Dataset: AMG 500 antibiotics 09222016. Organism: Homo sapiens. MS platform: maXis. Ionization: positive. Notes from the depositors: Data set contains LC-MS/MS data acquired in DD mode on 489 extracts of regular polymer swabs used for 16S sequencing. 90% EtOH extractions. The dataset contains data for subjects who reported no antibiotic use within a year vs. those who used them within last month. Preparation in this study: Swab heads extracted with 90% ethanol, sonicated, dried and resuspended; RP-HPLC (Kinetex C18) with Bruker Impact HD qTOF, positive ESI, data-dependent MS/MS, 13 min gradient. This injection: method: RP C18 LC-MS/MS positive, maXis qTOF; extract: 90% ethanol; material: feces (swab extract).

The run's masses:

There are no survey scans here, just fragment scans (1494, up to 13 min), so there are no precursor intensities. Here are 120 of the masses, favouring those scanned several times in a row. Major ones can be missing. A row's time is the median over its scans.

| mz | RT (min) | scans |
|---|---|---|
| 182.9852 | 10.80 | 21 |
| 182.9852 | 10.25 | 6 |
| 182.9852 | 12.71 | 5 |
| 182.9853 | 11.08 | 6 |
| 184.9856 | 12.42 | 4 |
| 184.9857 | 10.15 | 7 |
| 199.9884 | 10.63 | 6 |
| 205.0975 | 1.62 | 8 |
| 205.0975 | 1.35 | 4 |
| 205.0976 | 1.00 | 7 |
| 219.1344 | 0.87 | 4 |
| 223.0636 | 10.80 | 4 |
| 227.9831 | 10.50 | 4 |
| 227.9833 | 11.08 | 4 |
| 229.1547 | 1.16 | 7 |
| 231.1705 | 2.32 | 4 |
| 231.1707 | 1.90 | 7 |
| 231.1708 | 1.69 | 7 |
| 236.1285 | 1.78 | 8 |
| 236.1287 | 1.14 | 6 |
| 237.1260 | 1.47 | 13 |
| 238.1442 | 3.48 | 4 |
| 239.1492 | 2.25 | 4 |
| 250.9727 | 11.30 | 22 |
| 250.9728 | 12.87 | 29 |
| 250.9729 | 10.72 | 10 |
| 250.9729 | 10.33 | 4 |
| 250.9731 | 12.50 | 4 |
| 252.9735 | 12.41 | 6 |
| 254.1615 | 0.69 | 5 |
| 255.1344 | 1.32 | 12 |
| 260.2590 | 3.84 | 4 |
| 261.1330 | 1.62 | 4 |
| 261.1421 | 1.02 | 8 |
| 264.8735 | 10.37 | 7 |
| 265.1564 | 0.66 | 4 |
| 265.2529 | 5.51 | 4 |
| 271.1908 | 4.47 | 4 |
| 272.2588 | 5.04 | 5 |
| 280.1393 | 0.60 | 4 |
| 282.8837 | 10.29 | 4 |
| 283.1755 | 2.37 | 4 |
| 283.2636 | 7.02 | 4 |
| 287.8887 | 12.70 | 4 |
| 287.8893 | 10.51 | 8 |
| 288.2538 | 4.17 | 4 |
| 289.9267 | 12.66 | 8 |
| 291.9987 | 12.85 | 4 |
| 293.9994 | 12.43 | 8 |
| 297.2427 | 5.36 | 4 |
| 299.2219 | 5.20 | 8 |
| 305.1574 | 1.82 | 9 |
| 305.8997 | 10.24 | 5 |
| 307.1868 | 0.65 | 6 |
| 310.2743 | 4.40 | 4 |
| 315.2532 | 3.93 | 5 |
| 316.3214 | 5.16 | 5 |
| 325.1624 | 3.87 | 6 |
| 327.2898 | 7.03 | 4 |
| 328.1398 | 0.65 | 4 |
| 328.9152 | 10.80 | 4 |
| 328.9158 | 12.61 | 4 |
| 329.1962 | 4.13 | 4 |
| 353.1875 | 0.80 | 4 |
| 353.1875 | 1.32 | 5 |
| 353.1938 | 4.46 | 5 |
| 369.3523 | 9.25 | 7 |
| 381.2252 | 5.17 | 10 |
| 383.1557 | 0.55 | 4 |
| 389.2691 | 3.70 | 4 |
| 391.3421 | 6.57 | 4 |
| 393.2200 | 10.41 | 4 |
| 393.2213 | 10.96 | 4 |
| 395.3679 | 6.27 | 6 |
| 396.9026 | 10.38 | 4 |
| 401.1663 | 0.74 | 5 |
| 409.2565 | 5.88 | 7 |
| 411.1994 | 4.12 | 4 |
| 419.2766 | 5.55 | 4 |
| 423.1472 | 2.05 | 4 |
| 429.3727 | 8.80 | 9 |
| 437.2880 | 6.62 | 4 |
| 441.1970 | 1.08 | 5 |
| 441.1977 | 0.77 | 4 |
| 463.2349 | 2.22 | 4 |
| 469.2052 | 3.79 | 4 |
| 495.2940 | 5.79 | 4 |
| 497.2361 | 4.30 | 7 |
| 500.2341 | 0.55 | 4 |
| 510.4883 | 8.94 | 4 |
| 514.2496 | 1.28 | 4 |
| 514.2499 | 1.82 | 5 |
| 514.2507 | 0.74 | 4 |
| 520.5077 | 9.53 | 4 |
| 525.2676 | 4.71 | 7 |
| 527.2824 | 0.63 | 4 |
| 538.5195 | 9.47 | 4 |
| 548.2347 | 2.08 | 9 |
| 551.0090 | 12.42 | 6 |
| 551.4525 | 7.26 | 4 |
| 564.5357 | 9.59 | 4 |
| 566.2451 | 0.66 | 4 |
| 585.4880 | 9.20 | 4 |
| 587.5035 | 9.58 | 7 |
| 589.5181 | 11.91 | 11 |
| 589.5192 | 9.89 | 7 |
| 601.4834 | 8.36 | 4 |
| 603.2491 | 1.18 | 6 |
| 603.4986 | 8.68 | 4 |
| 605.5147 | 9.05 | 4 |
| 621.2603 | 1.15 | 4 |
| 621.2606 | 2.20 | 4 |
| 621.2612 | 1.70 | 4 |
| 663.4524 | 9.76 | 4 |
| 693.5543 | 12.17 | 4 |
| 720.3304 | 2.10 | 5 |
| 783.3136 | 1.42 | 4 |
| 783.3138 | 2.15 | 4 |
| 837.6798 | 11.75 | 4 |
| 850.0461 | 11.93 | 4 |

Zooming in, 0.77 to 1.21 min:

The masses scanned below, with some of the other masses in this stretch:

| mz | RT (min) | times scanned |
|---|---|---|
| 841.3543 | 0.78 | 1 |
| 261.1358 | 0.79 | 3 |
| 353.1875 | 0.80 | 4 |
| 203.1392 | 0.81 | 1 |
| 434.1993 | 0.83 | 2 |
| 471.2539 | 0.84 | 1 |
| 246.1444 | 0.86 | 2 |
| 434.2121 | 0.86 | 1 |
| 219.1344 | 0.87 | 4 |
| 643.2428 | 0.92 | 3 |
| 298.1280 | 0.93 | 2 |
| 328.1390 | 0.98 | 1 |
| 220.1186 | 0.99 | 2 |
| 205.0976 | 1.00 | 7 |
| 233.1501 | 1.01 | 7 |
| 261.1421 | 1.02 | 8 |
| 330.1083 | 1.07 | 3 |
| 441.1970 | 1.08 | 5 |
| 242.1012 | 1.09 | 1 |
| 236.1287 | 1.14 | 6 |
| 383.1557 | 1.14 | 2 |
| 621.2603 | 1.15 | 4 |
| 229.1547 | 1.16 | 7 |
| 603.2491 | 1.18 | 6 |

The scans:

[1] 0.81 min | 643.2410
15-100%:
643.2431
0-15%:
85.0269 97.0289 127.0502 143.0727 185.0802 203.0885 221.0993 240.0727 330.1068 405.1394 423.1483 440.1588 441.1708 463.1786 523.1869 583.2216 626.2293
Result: Low-mass fragments fit 127.0502 C5H7N2O2+.

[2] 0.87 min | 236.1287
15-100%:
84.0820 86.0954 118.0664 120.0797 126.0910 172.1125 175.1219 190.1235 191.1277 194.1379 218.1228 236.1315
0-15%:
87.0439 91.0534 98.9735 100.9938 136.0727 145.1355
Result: Losses from the precursor: CH2O2 to 190.1235, CH2O2 + H2O to 172.1125. Low-mass fragments fit 126.0910 C7H12NO+, 87.0439 C4H7O2+.

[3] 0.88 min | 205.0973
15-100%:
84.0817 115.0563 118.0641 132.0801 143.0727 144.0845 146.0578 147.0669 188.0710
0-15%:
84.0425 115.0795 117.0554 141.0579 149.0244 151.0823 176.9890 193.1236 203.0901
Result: Likely formula C11H12N2O2 ([M+H]+, ion C11H13N2O2+). Estimated probability 0.90. Class: Indoles and derivatives.
Possible structures for C11H12N2O2 [M+H]+ (probability): Tryptophan, NC(Cc1c[nH]c2ccccc12)C(=O)O 0.26 | other 0.74
Fragment ions: 188.0710 = C11H10NO2+ (NH3 lost) | 147.0669 = C9H9NO+• | 143.0727 = C10H9N+• | 132.0801 = C9H10N+ (C2H3NO2 lost) | 118.0641 = C8H8N+ (C3H5NO2 lost)

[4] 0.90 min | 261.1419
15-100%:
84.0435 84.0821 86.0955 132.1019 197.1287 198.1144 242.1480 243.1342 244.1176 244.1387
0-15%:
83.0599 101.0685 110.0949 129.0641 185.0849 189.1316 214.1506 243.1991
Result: Low-mass fragments fit 132.1019 C6H14NO2+, 83.0599 C4H7N2+.

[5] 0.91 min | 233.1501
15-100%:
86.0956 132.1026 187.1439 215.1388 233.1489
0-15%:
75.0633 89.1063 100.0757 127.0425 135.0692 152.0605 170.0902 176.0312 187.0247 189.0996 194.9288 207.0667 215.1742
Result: Ion formula probably C10H21N2O4+. Estimated probability 0.64. Class: Carboxylic acids and derivatives.
Fragment ions: 233.1489 = C10H21N2O4+ (precursor) | 215.1388 = C10H19N2O3+ (H2O lost) | 187.1439 = C9H19N2O2+ (CH2O2 lost) | 100.0757 = C5H10NO+ | 89.1063 = C4H13N2+ | 86.0956 = C5H12N+

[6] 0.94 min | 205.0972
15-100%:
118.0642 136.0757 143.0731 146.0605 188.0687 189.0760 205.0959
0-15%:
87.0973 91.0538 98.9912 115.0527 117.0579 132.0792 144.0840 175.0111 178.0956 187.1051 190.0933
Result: Composition C11H13N2O2+; not identified further. A better scan would help confirm this.

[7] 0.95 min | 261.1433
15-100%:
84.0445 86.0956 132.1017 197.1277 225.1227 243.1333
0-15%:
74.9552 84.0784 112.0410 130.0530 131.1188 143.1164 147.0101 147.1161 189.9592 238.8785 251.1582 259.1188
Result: Losses from the precursor: CH2O2 + H2O to 197.1277. Low-mass fragments fit 132.1017 C6H14NO2+, 84.0445 C4H6NO+.

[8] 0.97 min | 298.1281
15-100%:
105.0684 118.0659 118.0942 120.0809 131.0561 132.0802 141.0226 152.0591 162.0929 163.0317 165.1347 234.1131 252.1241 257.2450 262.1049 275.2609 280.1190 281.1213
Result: Ion formula probably C14H20NO6+. A better scan would help confirm this.

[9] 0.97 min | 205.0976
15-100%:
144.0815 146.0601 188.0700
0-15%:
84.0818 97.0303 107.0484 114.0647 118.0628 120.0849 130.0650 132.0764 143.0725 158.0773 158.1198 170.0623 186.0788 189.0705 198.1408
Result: [M+H]+ of C11H12N2O2, probably Tryptophan, NC(Cc1c[nH]c2ccccc12)C(=O)O. Estimated probability 0.86. Class: Indoles and derivatives. A better scan would help confirm this.
Possible structures for C11H12N2O2 [M+H]+ (probability): Tryptophan, NC(Cc1c[nH]c2ccccc12)C(=O)O 0.86 | other 0.14
Fragment ions: 188.0700 = C11H10NO2+ (NH3 lost) | 146.0601 = C9H8NO+ (C2H5NO lost) | 143.0725 = C10H9N+• | 130.0650 = C9H8N+ indolylmethyl (quinolinium) | 107.0484 = C7H7O+ (C4H6N2O lost)

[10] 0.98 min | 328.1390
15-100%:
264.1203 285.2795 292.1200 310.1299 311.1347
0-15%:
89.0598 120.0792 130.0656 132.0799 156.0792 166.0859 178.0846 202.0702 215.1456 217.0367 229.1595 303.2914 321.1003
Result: Ion formula probably C15H22NO7+.

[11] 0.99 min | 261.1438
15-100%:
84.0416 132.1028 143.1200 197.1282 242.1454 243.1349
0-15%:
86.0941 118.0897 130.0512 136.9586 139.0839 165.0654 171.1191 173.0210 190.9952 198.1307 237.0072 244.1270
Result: Losses from the precursor: CH2O2 + H2O to 197.1282.

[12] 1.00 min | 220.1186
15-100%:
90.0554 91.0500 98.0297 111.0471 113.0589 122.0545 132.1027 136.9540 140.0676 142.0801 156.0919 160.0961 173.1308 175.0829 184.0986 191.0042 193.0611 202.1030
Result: Losses from the precursor: C2H4O2 to 160.0961. Low-mass fragments fit 160.0961 C7H14NO3+.

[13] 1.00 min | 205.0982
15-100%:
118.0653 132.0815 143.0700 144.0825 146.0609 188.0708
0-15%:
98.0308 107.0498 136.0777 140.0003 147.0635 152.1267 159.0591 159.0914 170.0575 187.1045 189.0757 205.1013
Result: Losses from the precursor: NH3 to 188.0708. Low-mass fragments fit 159.0914 C10H11N2+, 118.0653 C8H8N+.

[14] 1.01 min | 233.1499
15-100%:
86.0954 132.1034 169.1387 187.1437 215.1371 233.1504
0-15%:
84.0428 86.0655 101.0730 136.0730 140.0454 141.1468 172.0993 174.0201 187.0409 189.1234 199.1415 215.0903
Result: Likely formula C10H20N2O4 ([M+H]+, ion C10H21N2O4+).

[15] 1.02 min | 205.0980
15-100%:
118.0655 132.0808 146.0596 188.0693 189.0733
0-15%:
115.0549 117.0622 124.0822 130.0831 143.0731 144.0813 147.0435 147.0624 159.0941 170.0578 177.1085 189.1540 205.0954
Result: [M+H]+ of C11H12N2O2, probably Tryptophan, NC(Cc1c[nH]c2ccccc12)C(=O)O. A better scan would help confirm this. Estimated probability 0.79.
Possible structures for C11H12N2O2 [M+H]+ (probability): Tryptophan, NC(Cc1c[nH]c2ccccc12)C(=O)O 0.79 | other 0.21
Fragment ions: 205.0954 = C11H13N2O2+ (precursor) | 188.0693 = C11H10NO2+ (NH3 lost) | 147.0435 = C9H7O2+ (C2H6N2 lost) | 146.0596 = C9H8NO+ (C2H5NO lost) | 144.0813 = C10H10N+ (CH3NO2 lost) | 132.0808 = C9H10N+ (C2H3NO2 lost) | 118.0655 = C8H8N+ (C3H5NO2 lost) | 115.0549 = C9H7+ (C2H6N2O2 lost)

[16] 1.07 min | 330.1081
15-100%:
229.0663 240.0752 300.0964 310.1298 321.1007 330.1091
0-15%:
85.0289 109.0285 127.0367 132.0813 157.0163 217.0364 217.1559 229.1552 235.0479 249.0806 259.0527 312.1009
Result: Losses from the precursor: CH2O to 300.0964. Low-mass fragments fit 109.0285 C6H5O2+.

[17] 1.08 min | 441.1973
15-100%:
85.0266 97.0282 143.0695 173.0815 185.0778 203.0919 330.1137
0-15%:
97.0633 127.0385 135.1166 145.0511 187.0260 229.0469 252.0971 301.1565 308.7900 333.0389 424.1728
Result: Ion formula probably C18H33O12+. Estimated probability 0.79.
Fragment ions: 143.0695 = C7H11O3+ | 135.1166 = C10H15+ | 127.0385 = C6H7O3+ | 97.0282 = C5H5O2+

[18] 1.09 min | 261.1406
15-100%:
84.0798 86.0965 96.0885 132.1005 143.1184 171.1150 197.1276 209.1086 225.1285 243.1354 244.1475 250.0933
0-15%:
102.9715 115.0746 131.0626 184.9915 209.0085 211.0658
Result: Low-mass fragments fit 86.0965 C5H12N+.

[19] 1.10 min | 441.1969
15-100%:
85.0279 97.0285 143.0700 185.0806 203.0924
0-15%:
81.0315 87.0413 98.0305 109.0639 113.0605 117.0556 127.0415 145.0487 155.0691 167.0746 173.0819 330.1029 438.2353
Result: Ion formula probably C18H33O12+. A better scan would help confirm this. Estimated probability 0.78.
Fragment ions: 185.0806 = C9H13O4+ | 155.0691 = C8H11O3+ | 145.0487 = C6H9O4+ | 143.0700 = C7H11O3+ | 109.0639 = C7H9O+ | 97.0285 = C5H5O2+ | 85.0279 = C4H5O2+

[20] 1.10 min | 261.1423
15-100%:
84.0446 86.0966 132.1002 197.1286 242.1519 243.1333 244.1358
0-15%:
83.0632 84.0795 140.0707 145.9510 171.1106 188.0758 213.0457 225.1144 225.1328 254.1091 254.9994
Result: Losses from the precursor: C5H7NO3 to 132.1002. Low-mass fragments fit 86.0966 C5H12N+.

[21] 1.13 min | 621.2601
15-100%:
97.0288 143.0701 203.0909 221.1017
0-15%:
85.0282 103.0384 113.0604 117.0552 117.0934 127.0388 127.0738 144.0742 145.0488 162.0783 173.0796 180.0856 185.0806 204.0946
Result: Ion formula probably C24H45O18+. A better scan would help confirm this. Estimated probability 0.80.
Fragment ions: 221.1017 = C9H17O6+ | 203.0909 = C9H15O5+ | 185.0806 = C9H13O4+ | 145.0488 = C6H9O4+ | 143.0701 = C7H11O3+ | 127.0388 = C6H7O3+ | 117.0552 = C5H9O3+ | 113.0604 = C6H9O2+ | 97.0288 = C5H5O2+ | 85.0282 = C4H5O2+

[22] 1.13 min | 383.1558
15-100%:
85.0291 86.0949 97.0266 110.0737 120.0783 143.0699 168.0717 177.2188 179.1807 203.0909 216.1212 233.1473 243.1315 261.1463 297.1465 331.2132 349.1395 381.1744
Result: Losses from the precursor: C6H12O6 to 203.0909. Low-mass fragments fit 143.0699 C7H11O3+.

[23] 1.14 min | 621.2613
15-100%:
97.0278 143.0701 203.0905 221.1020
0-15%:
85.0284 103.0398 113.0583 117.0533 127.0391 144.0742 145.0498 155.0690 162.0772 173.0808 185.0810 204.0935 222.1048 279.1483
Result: Ion formula probably C24H45O18+. Estimated probability 0.81. Class: Organooxygen compounds.
Fragment ions: 221.1020 = C9H17O6+ | 203.0905 = C9H15O5+ | 185.0810 = C9H13O4+ | 145.0498 = C6H9O4+ | 143.0701 = C7H11O3+ | 127.0391 = C6H7O3+ | 97.0278 = C5H5O2+ | 85.0284 = C4H5O2+

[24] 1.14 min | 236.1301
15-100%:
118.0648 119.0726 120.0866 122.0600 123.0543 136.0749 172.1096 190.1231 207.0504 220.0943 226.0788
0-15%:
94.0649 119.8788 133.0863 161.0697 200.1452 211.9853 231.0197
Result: Losses from the precursor: CH2O2 to 190.1231. Low-mass fragments fit 122.0600 C7H8NO+.

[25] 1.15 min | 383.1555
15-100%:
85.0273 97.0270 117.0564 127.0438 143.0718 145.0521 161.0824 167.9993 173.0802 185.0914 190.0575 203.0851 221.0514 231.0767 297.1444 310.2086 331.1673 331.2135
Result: Low-mass fragments fit 173.0802 C8H13O4+.

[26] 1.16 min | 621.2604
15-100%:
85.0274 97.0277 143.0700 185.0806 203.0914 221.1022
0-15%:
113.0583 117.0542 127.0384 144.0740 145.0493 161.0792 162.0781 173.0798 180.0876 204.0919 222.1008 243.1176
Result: Ion formula probably C24H45O18+. A better scan would help confirm this. Estimated probability 0.80.
Fragment ions: 221.1022 = C9H17O6+ | 203.0914 = C9H15O5+ | 185.0806 = C9H13O4+ | 145.0493 = C6H9O4+ | 143.0700 = C7H11O3+ | 127.0384 = C6H7O3+ | 117.0542 = C5H9O3+ | 97.0277 = C5H5O2+ | 85.0274 = C4H5O2+

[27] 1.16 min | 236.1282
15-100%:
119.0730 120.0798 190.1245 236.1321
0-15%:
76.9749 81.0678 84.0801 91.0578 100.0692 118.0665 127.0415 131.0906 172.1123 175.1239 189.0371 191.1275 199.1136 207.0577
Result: Likely formula C13H17NO3 ([M+H]+, ion C13H18NO3+).

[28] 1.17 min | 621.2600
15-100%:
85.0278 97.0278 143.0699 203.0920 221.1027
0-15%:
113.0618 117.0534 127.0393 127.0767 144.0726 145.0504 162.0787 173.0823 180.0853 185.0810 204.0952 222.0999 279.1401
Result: Ion formula probably C24H45O18+. A better scan would help confirm this. Estimated probability 0.80.
Fragment ions: 185.0810 = C9H13O4+ | 143.0699 = C7H11O3+ | 127.0393 = C6H7O3+ | 117.0534 = C5H9O3+ | 97.0278 = C5H5O2+ | 85.0278 = C4H5O2+

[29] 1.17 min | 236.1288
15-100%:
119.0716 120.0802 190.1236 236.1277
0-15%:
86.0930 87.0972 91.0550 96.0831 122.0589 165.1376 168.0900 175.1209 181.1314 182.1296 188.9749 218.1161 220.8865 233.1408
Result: Ion formula probably C13H18NO3+. A better scan would help confirm this.

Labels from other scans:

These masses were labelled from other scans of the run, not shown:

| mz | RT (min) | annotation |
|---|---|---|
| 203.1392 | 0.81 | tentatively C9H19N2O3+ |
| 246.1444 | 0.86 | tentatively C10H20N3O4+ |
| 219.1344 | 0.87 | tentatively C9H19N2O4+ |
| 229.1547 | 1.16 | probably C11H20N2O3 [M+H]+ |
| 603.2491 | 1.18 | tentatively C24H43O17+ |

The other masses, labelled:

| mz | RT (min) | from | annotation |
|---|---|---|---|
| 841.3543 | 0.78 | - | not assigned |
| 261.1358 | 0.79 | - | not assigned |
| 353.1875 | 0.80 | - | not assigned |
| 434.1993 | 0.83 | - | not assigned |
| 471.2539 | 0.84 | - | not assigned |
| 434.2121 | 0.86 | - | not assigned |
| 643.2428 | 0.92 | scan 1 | not assigned |
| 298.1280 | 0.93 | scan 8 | tentatively C14H20NO6+ |
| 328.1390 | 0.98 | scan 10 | tentatively C15H22NO7+ |
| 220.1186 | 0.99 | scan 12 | not assigned |
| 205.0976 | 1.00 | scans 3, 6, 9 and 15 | likely Tryptophan, C11H12N2O2 [M+H]+ |
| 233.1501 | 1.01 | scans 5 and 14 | probably C10H20N2O4 [M+H]+ |
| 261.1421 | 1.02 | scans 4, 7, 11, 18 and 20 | not assigned |
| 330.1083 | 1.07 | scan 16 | not assigned |
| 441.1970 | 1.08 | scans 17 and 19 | tentatively C18H33O12+ |
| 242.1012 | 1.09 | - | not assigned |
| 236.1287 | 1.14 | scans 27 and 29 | probably C13H17NO3 [M+H]+ |
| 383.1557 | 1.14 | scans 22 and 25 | not assigned |
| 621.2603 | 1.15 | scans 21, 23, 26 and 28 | tentatively C24H45O18+ |